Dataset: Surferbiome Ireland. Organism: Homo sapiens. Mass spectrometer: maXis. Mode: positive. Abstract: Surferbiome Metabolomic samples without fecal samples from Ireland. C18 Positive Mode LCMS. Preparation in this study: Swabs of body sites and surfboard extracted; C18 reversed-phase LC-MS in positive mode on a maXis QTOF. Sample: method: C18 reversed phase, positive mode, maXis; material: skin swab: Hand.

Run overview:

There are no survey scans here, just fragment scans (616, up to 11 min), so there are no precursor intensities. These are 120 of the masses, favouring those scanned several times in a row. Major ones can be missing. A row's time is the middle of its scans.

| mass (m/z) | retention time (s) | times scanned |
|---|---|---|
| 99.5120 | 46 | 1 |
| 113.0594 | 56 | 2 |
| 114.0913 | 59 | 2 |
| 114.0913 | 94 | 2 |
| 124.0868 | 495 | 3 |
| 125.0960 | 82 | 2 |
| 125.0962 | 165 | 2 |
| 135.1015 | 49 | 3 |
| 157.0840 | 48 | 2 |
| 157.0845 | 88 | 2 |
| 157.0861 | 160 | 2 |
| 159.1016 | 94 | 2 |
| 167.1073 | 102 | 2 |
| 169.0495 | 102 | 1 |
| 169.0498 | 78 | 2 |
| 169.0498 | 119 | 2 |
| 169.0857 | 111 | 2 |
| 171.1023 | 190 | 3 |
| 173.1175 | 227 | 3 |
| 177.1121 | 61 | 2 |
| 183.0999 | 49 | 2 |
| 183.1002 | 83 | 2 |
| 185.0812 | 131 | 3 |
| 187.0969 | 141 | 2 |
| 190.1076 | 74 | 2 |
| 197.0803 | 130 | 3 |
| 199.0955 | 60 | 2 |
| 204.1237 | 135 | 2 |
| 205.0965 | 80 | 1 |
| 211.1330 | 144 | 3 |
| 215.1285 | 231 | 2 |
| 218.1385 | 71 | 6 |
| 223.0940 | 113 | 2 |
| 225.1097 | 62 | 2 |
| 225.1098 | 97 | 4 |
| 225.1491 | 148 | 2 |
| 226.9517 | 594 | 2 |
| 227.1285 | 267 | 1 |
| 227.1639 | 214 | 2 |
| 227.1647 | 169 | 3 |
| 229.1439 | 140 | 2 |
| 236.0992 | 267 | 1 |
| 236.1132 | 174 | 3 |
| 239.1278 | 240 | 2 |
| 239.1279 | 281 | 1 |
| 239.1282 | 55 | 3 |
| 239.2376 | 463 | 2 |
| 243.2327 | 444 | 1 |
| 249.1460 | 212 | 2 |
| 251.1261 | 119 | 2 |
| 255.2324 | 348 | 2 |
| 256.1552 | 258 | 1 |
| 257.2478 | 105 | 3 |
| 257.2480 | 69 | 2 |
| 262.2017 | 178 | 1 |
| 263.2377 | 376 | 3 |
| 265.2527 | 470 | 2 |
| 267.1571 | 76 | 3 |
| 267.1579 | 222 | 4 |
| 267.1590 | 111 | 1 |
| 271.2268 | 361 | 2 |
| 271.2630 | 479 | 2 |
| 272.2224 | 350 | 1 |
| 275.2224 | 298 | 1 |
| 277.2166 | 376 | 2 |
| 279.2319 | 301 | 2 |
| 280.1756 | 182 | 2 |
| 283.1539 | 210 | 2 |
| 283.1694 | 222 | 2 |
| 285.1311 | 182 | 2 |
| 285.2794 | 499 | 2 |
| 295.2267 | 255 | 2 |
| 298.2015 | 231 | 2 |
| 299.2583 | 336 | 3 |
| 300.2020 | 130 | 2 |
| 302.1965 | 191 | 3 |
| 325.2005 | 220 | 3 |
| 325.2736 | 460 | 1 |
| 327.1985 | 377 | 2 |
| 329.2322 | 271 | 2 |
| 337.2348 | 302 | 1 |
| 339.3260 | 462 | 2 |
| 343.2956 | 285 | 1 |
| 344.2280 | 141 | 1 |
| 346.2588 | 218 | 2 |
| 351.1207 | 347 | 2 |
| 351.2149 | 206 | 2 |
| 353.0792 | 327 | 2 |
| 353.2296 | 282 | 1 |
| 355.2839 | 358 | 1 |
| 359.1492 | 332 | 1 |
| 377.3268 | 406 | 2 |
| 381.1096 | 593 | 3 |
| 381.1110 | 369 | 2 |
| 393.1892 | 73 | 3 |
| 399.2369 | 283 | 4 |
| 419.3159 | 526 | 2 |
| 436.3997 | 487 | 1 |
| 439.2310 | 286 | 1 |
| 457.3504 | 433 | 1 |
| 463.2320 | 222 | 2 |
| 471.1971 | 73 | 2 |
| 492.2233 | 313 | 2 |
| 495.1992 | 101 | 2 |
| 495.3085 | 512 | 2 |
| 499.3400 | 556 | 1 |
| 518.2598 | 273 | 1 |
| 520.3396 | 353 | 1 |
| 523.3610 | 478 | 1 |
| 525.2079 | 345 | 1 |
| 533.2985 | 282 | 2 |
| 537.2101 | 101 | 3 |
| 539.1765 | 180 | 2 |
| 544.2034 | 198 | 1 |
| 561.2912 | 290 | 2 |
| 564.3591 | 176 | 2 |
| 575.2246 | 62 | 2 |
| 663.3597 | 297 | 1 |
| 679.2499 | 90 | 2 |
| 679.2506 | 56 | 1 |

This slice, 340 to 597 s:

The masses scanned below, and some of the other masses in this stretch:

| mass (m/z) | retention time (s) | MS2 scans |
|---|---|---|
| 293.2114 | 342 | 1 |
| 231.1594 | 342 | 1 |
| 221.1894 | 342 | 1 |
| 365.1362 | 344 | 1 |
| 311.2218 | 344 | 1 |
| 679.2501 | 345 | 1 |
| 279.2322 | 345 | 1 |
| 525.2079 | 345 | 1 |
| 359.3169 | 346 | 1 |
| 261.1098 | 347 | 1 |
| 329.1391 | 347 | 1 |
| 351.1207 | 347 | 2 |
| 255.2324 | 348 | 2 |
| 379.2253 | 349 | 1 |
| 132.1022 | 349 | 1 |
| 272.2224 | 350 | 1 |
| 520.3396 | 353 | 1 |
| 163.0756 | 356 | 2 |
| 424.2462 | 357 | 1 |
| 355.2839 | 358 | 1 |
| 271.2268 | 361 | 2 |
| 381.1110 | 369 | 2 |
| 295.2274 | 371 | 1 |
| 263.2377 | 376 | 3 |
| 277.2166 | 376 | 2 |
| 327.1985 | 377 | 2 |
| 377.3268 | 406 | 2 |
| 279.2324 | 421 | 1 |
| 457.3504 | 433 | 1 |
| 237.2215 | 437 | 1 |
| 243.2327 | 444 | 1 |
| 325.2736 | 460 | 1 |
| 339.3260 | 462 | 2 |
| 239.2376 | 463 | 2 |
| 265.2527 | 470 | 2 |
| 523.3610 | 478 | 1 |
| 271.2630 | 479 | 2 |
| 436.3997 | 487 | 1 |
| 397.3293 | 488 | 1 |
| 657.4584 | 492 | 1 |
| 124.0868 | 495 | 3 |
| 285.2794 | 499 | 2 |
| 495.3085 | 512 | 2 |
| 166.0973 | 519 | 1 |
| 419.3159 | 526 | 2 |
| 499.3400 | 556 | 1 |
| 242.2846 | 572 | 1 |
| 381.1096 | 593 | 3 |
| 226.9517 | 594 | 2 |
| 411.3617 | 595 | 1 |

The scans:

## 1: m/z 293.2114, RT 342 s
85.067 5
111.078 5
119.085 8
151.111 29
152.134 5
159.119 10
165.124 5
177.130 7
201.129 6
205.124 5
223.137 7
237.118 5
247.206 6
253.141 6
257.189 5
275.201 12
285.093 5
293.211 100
Ion formula C18H29O3+; adduct and structure open.

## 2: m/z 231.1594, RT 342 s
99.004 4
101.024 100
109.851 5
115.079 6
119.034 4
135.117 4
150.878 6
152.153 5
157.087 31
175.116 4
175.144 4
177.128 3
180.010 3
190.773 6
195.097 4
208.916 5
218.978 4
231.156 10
[M+H]+ of C12H22O4; a weak lead is Dibutyl succinate, CCCCOC(=O)CCC(=O)OCCCC or something close to it. A better scan would help confirm this.
Candidates for C12H22O4 [M+H]+, with the chance of each: Dibutyl succinate, CCCCOC(=O)CCC(=O)OCCCC 31%; 4-octoxy-4-oxobutanoic acid, CCCCCCCCOC(=O)CCC(=O)O 3%; none of these 66%
Peak assignments: 157.087: C8H13O3+; 135.117: C10H15+; 119.034: C4H7O4+; 101.024: C4H5O3+

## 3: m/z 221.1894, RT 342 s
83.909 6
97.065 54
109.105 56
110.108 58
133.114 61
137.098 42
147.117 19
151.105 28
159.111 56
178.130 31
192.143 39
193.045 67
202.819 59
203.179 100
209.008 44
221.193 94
Precursor loses H2O to 203.179. Fragments with one fitting formula: 147.117 C11H15+.

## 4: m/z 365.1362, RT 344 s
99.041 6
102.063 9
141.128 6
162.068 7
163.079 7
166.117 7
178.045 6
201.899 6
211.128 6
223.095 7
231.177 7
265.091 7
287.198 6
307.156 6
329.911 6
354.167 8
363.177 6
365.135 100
Best ion formula, uncertain: C20H22NaO5+. Another ion of the same compound would help confirm this.

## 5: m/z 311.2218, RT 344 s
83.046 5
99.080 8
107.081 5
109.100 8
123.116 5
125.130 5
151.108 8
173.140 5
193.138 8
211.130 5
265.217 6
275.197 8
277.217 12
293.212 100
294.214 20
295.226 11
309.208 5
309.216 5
C18H31O4+; most likely C18H30O4 as [M+H]+. No structure assigned.
Peak assignments: 293.212: C18H29O3+; 265.217: C17H29O2+; 123.116: C9H15+; 99.080: C6H11O+

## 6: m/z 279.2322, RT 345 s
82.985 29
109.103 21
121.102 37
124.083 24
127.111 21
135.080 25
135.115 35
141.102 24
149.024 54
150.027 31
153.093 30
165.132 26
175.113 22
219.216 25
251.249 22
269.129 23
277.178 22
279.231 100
Best ion formula, uncertain: C18H31O2+. Much of the strong signal is not assigned to this ion.

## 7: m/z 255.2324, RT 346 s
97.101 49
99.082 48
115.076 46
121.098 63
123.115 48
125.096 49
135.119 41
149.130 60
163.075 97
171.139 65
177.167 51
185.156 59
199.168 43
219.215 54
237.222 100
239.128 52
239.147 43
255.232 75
Ion formula C16H31O2+; adduct and structure open. Much of the strong signal is not assigned to this ion.

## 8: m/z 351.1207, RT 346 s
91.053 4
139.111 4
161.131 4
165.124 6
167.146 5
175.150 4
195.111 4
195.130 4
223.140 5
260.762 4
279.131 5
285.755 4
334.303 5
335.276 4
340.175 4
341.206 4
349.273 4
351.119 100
Ion formula C19H20NaO5+; adduct and structure open. Another ion of the same compound would help confirm this.

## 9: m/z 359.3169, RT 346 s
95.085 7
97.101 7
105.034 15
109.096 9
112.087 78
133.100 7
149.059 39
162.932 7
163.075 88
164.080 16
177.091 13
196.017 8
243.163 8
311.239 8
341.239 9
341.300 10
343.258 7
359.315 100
Best ion formula, uncertain: C21H43O4+.

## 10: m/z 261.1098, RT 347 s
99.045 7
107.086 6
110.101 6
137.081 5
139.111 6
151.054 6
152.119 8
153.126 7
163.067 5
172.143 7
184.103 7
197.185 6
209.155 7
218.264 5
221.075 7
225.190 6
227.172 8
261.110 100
Ion formula C13H18NaO4+; adduct and structure open. Another ion of the same compound would help confirm this.

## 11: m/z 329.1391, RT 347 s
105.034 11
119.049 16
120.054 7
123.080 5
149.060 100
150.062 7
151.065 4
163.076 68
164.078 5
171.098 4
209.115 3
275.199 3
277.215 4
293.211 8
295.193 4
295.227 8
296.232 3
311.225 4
C19H21O5+; most likely C19H20O5 as [M+H]+. No structure assigned. A better scan would help confirm this.
Peak assignments: 163.076: C10H11O2+; 149.060: C9H9O2+; 123.080: C8H11O+; 119.049: C8H7O+; 105.034: C7H5O+

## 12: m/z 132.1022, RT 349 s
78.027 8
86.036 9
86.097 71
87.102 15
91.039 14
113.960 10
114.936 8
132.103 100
[M+H]+ of C6H13NO2; a weak lead is Leucine, CC(C)CC(N)C(=O)O or something close to it. Class: Carboxylic acids and derivatives.
Peak assignments: 132.103: precursor; 86.097: C5H12N+

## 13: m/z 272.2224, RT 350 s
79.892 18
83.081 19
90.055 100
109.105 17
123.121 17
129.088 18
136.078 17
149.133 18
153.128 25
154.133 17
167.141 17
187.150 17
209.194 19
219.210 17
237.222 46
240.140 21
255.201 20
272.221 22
Ion formula C15H30NO3+; adduct and structure open. Much of the strong signal is not assigned to this ion.

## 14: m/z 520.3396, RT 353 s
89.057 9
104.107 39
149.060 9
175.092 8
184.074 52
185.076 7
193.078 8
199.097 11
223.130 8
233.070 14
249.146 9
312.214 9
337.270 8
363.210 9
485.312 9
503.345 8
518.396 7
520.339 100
Lipid: LPC 18:2 (C26H50NO7P, [M+H]+).
Peak assignments: 520.339: precursor; 199.097: C10H15O4+; 184.074: C5H15NO4P+; 149.060: C9H9O2+; 104.107: C5H14NO+

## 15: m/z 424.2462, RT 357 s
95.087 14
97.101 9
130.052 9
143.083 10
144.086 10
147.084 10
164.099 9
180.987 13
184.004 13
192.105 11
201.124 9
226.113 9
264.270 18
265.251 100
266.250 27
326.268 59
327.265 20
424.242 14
Best ion formula, uncertain: C19H39NO7P+.
Candidates for C19H38NO7P [M+H]+, with the chance of each: 2-(hexadecanoylamino)-3-phosphonooxypropanoic acid, CCCCCCCCCCCCCCCC(=O)NC(COP(=O)(O)O)C(=O)O 42%; [(2S)-2-(dodecanoylamino)-3-phosphonooxypropyl] butanoate, CCCCCCCCCCCC(=O)NC(COC(=O)CCC)COP(=O)(O)O 7%; none of these 51%
Peak assignments: 424.242: precursor; 326.268: C19H36NO3+; 266.250: C17H32NO+; 265.251: C18H33O+; 264.270: C18H34N+; 97.101: C7H13+

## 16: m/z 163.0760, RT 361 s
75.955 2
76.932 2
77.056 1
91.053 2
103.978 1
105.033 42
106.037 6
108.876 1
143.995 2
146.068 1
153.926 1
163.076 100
Ion formula C10H11O2+; adduct and structure open. A better scan would help confirm this.
Candidates for C10H10O2 [M+H]+, with the chance of each: Benzoylacetone, CC(=O)CC(=O)c1ccccc1 44%; Allyl benzoate, C=CCOC(=O)c1ccccc1 9%; none of these 47%
Peak assignments: 163.076: precursor; 105.033: C7H5O+

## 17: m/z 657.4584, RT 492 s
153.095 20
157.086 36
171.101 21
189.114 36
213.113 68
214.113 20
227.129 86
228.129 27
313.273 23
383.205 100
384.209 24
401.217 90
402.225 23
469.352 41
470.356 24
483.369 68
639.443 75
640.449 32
Best ion formula, uncertain: C36H65O10+.
Peak assignments: 639.443: C36H63O9+; 483.369: C28H51O6+; 469.352: C27H49O6+; 402.225: C20H34O8+•; 401.217: C20H33O8+; 383.205: C20H31O7+; 313.273: C19H37O3+; 227.129: C12H19O4+; 213.113: C11H17O4+; 171.101: C9H15O3+; 157.086: C8H13O3+

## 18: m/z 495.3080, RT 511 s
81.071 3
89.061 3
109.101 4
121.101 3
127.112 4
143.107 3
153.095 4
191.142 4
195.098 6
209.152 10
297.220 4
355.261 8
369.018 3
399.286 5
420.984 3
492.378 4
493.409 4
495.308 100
Fragments with one fitting formula: 143.107 C8H15O2+, 127.112 C8H15O+, 121.101 C9H13+, 109.101 C8H13+, 89.061 C4H9O2+. Often a marker: 89.061 (polyethylene glycol unit); isomers are possible.

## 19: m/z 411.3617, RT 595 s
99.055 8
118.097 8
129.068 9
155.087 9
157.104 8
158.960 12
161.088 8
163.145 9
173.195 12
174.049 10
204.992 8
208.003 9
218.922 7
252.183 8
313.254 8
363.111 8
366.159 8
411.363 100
Best ion formula, uncertain: C29H47O+. The call may need more than this one scan.

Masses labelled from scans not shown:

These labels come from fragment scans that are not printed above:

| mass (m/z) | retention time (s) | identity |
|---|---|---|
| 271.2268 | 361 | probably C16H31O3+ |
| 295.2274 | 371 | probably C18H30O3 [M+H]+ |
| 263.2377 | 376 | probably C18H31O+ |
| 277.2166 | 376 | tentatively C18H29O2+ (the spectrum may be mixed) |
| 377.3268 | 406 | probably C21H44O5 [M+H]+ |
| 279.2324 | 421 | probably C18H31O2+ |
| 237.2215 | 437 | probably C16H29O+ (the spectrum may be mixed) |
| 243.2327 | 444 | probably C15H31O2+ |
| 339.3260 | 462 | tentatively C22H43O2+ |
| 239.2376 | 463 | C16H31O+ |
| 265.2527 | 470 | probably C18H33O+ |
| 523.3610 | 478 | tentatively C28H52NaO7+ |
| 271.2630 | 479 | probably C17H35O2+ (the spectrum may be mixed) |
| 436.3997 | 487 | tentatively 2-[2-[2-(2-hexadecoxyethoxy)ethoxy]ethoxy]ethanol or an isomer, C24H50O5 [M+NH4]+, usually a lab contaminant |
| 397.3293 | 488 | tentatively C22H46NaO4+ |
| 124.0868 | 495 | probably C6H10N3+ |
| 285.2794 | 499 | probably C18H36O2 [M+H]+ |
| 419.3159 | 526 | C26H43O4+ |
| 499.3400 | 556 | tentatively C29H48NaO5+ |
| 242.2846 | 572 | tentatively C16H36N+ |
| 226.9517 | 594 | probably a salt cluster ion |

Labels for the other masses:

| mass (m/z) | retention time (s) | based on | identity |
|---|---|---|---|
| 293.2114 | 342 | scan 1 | probably C18H29O3+ |
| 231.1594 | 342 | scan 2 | tentatively Dibutyl succinate or an isomer, C12H22O4 [M+H]+, usually a lab contaminant |
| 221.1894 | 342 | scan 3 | unassigned |
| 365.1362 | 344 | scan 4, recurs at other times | tentatively C20H22NaO5+ (perhaps background, or a peak's tail) |
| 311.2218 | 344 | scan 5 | probably C18H30O4 [M+H]+ |
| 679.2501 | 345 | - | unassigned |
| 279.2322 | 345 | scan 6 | tentatively C18H31O2+ (the spectrum may be mixed) |
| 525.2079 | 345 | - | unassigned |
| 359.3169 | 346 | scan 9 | tentatively C21H43O4+ |
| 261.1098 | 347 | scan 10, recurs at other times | probably C13H18NaO4+ (perhaps background, or a peak's tail) |
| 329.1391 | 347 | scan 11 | probably C19H20O5 [M+H]+ |
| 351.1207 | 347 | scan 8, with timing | probably [M+Na]+ of the molecule that gives 329.1391 (C19H20O5) |
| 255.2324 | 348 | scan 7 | probably C16H31O2+ (the spectrum may be mixed) |
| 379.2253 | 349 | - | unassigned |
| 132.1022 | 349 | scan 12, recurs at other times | tentatively Leucine or an isomer, C6H13NO2 [M+H]+ (perhaps background, or a peak's tail) |
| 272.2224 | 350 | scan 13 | probably C15H30NO3+ (the spectrum may be mixed) |
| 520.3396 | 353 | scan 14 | LPC 18:2, C26H50NO7P [M+H]+ |
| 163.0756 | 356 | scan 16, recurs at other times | probably C10H11O2+ (perhaps background, or a peak's tail) |
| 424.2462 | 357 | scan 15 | tentatively C19H39NO7P+ |
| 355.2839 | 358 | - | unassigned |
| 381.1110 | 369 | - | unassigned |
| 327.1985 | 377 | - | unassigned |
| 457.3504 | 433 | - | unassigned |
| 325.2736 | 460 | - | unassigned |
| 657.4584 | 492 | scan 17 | tentatively C36H65O10+ |
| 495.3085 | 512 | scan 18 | unassigned |
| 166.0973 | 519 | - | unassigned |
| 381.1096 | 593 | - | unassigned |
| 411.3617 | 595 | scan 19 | tentatively C29H47O+ |

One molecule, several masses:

- At 347 s, 2 masses probably come from one molecule, C19H20O5: 329.1391 [M+H]+ and 351.1207 [M+Na]+.